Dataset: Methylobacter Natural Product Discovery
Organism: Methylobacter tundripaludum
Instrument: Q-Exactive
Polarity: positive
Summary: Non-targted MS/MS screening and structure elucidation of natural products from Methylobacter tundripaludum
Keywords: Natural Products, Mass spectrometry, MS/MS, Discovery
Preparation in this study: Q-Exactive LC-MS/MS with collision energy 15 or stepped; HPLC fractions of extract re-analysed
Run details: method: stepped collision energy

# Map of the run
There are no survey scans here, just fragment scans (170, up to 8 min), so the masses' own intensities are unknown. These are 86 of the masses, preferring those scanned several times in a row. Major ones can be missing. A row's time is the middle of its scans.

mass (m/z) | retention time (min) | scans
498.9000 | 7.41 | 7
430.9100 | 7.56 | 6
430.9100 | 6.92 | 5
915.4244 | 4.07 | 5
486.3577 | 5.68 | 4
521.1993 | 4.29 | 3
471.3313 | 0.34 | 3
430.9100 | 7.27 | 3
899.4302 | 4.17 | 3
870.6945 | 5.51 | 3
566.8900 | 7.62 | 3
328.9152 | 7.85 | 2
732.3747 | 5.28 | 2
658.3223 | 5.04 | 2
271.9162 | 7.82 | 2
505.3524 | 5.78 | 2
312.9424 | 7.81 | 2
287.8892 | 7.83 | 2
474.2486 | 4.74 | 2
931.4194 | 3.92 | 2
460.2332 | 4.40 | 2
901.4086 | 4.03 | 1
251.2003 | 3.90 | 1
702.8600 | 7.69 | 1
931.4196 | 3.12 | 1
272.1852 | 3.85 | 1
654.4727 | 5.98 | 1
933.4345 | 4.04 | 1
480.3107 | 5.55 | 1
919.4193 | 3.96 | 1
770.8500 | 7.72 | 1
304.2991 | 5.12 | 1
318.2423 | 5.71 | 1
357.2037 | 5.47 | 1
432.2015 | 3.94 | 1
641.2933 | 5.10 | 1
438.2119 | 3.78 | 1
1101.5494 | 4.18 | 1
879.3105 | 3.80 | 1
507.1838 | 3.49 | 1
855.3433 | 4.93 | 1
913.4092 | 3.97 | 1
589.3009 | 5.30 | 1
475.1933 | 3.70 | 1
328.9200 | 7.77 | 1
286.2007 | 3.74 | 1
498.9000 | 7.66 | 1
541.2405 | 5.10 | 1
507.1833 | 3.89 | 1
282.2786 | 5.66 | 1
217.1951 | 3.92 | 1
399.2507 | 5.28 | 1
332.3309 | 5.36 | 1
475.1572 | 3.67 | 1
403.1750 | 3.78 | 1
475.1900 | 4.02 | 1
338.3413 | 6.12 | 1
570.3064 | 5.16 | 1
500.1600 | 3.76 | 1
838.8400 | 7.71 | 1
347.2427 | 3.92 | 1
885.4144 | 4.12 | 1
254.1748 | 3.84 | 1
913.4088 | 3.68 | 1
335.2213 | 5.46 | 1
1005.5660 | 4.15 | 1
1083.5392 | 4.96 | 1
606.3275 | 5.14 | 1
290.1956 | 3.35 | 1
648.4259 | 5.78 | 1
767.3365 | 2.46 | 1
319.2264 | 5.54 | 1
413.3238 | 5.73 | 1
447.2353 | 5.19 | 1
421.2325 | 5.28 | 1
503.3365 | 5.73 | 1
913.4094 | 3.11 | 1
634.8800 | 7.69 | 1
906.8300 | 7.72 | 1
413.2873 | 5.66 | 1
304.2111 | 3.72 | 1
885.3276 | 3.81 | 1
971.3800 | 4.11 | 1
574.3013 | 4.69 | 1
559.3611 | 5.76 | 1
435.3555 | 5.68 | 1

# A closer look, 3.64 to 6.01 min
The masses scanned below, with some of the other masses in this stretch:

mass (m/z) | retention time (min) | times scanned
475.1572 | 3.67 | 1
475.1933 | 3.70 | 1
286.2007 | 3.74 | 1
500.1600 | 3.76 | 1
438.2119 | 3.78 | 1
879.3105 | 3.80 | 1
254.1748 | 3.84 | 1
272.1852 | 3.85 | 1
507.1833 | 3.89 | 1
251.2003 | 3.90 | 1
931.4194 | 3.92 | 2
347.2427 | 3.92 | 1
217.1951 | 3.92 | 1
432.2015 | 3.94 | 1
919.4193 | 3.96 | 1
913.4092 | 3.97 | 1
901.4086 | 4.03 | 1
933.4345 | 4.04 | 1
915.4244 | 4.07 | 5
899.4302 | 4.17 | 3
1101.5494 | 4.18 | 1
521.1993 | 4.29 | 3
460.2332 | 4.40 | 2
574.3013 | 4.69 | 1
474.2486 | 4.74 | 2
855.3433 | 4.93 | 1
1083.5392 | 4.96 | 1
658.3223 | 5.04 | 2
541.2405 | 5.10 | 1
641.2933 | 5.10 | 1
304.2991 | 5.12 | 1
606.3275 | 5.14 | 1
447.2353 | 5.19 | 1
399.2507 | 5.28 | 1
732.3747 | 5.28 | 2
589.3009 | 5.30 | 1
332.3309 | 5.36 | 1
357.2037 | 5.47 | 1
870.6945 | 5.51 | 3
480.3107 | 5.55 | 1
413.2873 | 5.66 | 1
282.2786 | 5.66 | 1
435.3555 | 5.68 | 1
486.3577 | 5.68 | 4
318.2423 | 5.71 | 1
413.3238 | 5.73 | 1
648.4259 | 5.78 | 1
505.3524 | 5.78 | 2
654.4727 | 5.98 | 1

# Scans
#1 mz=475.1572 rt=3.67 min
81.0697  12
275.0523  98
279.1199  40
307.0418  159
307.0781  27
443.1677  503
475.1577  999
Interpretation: Composition C22H28NaO10+; not identified further.

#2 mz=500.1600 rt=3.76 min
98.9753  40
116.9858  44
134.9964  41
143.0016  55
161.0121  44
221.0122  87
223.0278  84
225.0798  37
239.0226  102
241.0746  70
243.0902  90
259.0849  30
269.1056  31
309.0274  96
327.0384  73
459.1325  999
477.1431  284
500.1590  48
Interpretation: Likely metal adduct ion. Estimated probability 0.53.

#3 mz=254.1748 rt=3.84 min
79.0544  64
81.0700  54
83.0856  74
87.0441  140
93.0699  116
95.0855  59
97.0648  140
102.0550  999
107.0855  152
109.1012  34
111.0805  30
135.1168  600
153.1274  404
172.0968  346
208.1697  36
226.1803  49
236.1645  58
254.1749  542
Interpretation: Tentatively the lipid FA 10:1 amide of homoserine lactone (C14H23NO3, [M+H]+). Estimated probability 0.64.
Peak formulas, by exact mass: 254.1749 = C14H24NO3+ (precursor); 236.1645 = C14H22NO2+ (loss of H2O); 226.1803 = C13H24NO2+ (loss of CO); 172.0968 = C8H14NO3+ (loss of C6H10); 153.1274 = C10H17O+; 135.1168 = C10H15+; 107.0855 = C8H11+; 102.0550 = C4H8NO2+; 97.0648 = C6H9O+; 95.0855 = C7H11+; 93.0699 = C7H9+; 87.0441 = C4H7O2+; 83.0856 = C6H11+; 81.0700 = C6H9+; 79.0544 = C6H7+

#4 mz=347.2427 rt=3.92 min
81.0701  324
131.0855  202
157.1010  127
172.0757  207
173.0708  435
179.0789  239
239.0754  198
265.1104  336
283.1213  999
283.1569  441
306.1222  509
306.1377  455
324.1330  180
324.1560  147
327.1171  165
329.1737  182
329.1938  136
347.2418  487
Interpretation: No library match. Formula: undetermined. Small ions: 131.0855 C10H11+, 81.0701 C6H9+.

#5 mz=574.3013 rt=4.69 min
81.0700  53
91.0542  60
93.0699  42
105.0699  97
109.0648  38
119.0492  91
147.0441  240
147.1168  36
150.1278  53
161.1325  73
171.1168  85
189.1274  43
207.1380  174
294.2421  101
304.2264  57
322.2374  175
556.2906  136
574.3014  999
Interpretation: Ion formula probably C31H44NO9+. Estimated probability 0.53.
Peak formulas, by exact mass: 574.3014 = C31H44NO9+ (precursor); 556.2906 = C31H42NO8+ (loss of H2O); 322.2374 = C19H32NO3+; 304.2264 = C19H30NO2+; 294.2421 = C18H32NO2+; 207.1380 = C13H19O2+; 189.1274 = C13H17O+; 171.1168 = C13H15+; 161.1325 = C12H17+; 150.1278 = C10H16N+; 147.1168 = C11H15+; 147.0441 = C9H7O2+; 119.0492 = C8H7O+; 109.0648 = C7H9O+; 105.0699 = C8H9+; 93.0699 = C7H9+; 91.0542 = C7H7+; 81.0700 = C6H9+

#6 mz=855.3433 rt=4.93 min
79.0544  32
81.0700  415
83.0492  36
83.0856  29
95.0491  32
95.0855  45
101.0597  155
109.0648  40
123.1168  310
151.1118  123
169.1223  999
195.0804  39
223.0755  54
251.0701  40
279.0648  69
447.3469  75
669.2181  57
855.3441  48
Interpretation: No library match. Formula: undetermined. Small ions: 151.1118 C10H15O+, 123.1168 C9H15+, 101.0597 C5H9O2+, 81.0700 C6H9+.

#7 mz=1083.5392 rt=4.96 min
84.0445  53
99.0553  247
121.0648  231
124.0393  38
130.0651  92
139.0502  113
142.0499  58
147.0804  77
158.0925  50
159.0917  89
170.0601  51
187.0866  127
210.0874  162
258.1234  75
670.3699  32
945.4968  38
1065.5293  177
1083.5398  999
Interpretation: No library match. Formula: undetermined. Losses from the precursor: H2O to 1065.5293. Small ions: 159.0917 C10H11N2+, 158.0925 C6H12N3O2+, 142.0499 C6H8NO3+, 139.0502 C6H7N2O2+, 130.0651 C9H8N+, 124.0393 C6H6NO2+, 99.0553 C4H7N2O+, 84.0445 C4H6NO+.

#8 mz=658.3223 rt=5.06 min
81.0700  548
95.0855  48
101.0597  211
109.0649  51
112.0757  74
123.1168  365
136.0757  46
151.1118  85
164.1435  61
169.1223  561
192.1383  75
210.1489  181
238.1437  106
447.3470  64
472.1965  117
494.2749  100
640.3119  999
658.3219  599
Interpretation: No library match. Candidate ion formulas, none certain: C35H48NO11+ 0.84. Under C35H48NO11+: assigned ions: 640.3119 C35H46NO10+, 494.2749 C26H40NO8+, 472.1965 C25H30NO8+, 238.1437 C13H20NO3+, 210.1489 C12H20NO2+, 192.1383 C12H18NO+, 169.1223 C10H17O2+, 164.1435 C11H18N+, 151.1118 C10H15O+, 136.0757 C8H10NO+, 123.1168 C9H15+, 112.0757 C6H10NO+, 109.0649 C7H9O+, 101.0597 C5H9O2+, 95.0855 C7H11+, 81.0700 C6H9+. Losses from the precursor: H2O to 640.3119.

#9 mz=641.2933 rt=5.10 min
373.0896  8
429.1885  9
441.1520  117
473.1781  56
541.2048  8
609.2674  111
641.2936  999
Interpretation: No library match. Candidate ion formulas, none certain: C28H50O14P+ 0.64; C33H46NaO11+ 0.09. If right, neutral C28H49O14P, [M+H]+. Under C28H50O14P+: assigned product ions: 609.2674 C27H46O13P+, 541.2048 C22H38O13P+, 473.1781 C18H34O12P+, 441.1520 C17H30O11P+, 429.1885 C17H34O10P+, 373.0896 C12H22O11P+. Losses from the precursor: CH4O to 609.2674.

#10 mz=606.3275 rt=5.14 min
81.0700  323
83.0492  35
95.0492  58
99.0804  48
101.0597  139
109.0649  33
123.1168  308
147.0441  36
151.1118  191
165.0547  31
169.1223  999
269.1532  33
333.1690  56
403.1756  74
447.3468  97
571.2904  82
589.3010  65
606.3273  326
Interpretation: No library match. Candidate ion formulas, none certain: C32H48NO10+ 0.86. If right, neutral C32H44O10, [M+NH4]+. Under C32H48NO10+: assigned ions: 589.3010 C32H45O10+, 571.2904 C32H43O9+, 403.1756 C22H27O7+, 333.1690 C19H25O5+, 169.1223 C10H17O2+, 151.1118 C10H15O+, 123.1168 C9H15+, 101.0597 C5H9O2+, 99.0804 C6H11O+, 95.0492 C6H7O+, 81.0700 C6H9+.

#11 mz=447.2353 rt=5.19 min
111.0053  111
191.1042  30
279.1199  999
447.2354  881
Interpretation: Ion C23H36NaO7+, likely [M+Na]+ of C23H36O7; structure open. Estimated probability 0.78.
Peak formulas, by exact mass: 447.2354 = C23H36NaO7+ (precursor); 279.1199 = C13H20NaO5+; 111.0053 = C3H4NaO3+

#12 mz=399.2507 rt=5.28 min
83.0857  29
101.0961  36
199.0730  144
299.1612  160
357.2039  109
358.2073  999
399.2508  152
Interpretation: Ion formula probably C18H40O7P+. Some main peaks are unassigned, so the spectrum may be mixed.

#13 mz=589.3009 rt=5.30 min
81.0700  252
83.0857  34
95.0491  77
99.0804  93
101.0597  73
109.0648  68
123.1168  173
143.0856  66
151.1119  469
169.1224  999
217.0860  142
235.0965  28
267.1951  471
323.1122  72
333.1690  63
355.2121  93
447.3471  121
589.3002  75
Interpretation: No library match. Candidate ion formulas, none certain: C32H45O10+ 0.78. Under C32H45O10+: peaks explained: 355.2121 C19H31O6+, 333.1690 C19H25O5+, 323.1122 C16H19O7+, 267.1951 C16H27O3+, 217.0860 C13H13O3+, 169.1224 C10H17O2+, 151.1119 C10H15O+, 143.0856 C11H11+, 123.1168 C9H15+, 109.0648 C7H9O+, 101.0597 C5H9O2+, 99.0804 C6H11O+, 95.0491 C6H7O+, 81.0700 C6H9+.

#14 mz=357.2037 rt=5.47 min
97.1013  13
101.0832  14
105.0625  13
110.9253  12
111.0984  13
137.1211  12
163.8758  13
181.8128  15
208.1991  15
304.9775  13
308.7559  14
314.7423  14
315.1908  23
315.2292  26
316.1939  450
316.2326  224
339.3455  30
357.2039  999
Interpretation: Composition C20H30NaO4+; not identified further. This ion alone may not settle the call.

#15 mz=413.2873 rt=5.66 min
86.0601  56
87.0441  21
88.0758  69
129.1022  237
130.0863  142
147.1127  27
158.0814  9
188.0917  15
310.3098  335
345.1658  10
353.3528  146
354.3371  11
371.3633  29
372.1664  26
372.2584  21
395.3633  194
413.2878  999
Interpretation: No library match. Formula: undetermined. Small ions: 147.1127 C6H15N2O2+, 130.0863 C6H12NO2+, 88.0758 C4H10NO+, 87.0441 C4H7O2+, 86.0601 C4H8NO+.

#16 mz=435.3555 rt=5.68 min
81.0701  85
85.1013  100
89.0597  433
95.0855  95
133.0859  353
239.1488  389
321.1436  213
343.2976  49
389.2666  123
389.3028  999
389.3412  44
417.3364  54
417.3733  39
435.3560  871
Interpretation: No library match. Formula: undetermined. Small ions: 95.0855 C7H11+, 89.0597 C4H9O2+, 85.1013 C6H13+, 81.0701 C6H9+.

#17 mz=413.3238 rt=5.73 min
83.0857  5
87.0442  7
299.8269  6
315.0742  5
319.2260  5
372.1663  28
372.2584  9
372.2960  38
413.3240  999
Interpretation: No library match. Formula: undetermined. Small ions: 87.0442 C4H7O2+, 83.0857 C6H11+.

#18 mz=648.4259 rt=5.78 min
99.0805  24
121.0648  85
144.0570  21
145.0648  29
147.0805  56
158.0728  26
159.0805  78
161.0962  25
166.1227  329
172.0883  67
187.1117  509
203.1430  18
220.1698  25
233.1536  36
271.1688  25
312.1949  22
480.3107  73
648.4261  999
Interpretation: Ion formula probably C40H58NO6+. Estimated probability 0.70.
Peak formulas, by exact mass: 648.4261 = C40H58NO6+ (precursor); 480.3107 = C30H42NO4+; 312.1949 = C20H26NO2+; 271.1688 = C18H23O2+; 233.1536 = C15H21O2+; 220.1698 = C14H22NO+; 187.1117 = C13H15O+; 172.0883 = C12H12O+•; 166.1227 = C10H16NO+; 161.0962 = C11H13O+; 159.0805 = C11H11O+; 147.0805 = C10H11O+; 145.0648 = C10H9O+; 121.0648 = C8H9O+; 99.0805 = C6H11O+

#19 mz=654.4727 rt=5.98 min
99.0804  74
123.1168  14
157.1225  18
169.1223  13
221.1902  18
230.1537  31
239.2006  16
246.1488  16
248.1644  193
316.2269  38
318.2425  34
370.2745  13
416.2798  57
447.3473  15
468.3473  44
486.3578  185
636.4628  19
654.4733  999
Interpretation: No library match. Candidate ion formulas, none certain: C40H64NO6+ 0.90. Under C40H64NO6+: fragment formulas: 636.4628 C40H62NO5+, 486.3578 C30H48NO4+, 468.3473 C30H46NO3+, 447.3473 C28H47O4+, 416.2798 C25H38NO4+, 370.2745 C24H36NO2+, 318.2425 C20H32NO2+, 316.2269 C20H30NO2+, 248.1644 C15H22NO2+, 246.1488 C15H20NO2+, 239.2006 C15H27O2+, 230.1537 C15H20NO+, 221.1902 C15H25O+, 169.1223 C10H17O2+, 157.1225 C9H17O2+, 123.1168 C9H15+, 99.0804 C6H11O+.

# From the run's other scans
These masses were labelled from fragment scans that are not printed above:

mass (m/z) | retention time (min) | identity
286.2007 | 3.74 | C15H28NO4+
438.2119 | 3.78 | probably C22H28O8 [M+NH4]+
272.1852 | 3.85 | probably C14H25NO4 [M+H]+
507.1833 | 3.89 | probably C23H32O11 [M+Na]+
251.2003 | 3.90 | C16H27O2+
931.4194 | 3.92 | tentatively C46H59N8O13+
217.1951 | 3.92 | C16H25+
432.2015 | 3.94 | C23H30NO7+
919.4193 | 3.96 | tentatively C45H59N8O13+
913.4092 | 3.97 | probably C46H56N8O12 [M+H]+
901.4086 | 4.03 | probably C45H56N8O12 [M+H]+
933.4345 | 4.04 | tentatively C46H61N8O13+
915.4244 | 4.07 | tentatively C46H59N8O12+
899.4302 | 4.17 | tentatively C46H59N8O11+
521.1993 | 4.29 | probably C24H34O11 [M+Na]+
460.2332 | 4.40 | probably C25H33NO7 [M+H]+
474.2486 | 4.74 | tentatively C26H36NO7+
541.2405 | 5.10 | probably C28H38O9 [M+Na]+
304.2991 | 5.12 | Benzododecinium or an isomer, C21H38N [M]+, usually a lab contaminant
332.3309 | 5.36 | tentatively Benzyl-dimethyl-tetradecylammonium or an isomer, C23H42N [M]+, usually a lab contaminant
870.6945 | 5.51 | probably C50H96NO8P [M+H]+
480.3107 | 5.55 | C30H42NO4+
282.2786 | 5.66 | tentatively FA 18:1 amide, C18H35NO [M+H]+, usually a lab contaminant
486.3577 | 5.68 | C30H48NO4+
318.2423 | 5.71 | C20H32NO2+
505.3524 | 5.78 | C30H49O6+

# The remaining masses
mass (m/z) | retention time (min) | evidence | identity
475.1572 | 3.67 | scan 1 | probably C22H28NaO10+
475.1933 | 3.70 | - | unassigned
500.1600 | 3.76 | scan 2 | probably a metal adduct ion
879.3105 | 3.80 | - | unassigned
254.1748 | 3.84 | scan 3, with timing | tentatively FA 10:1 amide of homoserine lactone, C14H23NO3 [M+H]+, though it may just be [M+H-H2O]+ of the molecule that gives 272.1852 (C14H25NO4)
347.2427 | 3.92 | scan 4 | unassigned
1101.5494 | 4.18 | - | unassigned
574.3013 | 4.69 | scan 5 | tentatively C31H44NO9+
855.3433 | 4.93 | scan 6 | unassigned
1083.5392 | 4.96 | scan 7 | unassigned
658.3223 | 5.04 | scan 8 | unassigned
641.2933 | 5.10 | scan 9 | unassigned
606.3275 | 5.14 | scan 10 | unassigned
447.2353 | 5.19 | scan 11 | probably C23H36O7 [M+Na]+
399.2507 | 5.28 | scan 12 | tentatively C18H40O7P+ (the spectrum may be mixed)
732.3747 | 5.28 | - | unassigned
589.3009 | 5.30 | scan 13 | unassigned
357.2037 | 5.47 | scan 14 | probably C20H30NaO4+
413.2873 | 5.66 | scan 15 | unassigned
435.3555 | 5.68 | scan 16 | unassigned
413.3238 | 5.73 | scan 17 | unassigned
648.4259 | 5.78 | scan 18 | tentatively C40H58NO6+
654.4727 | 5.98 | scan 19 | unassigned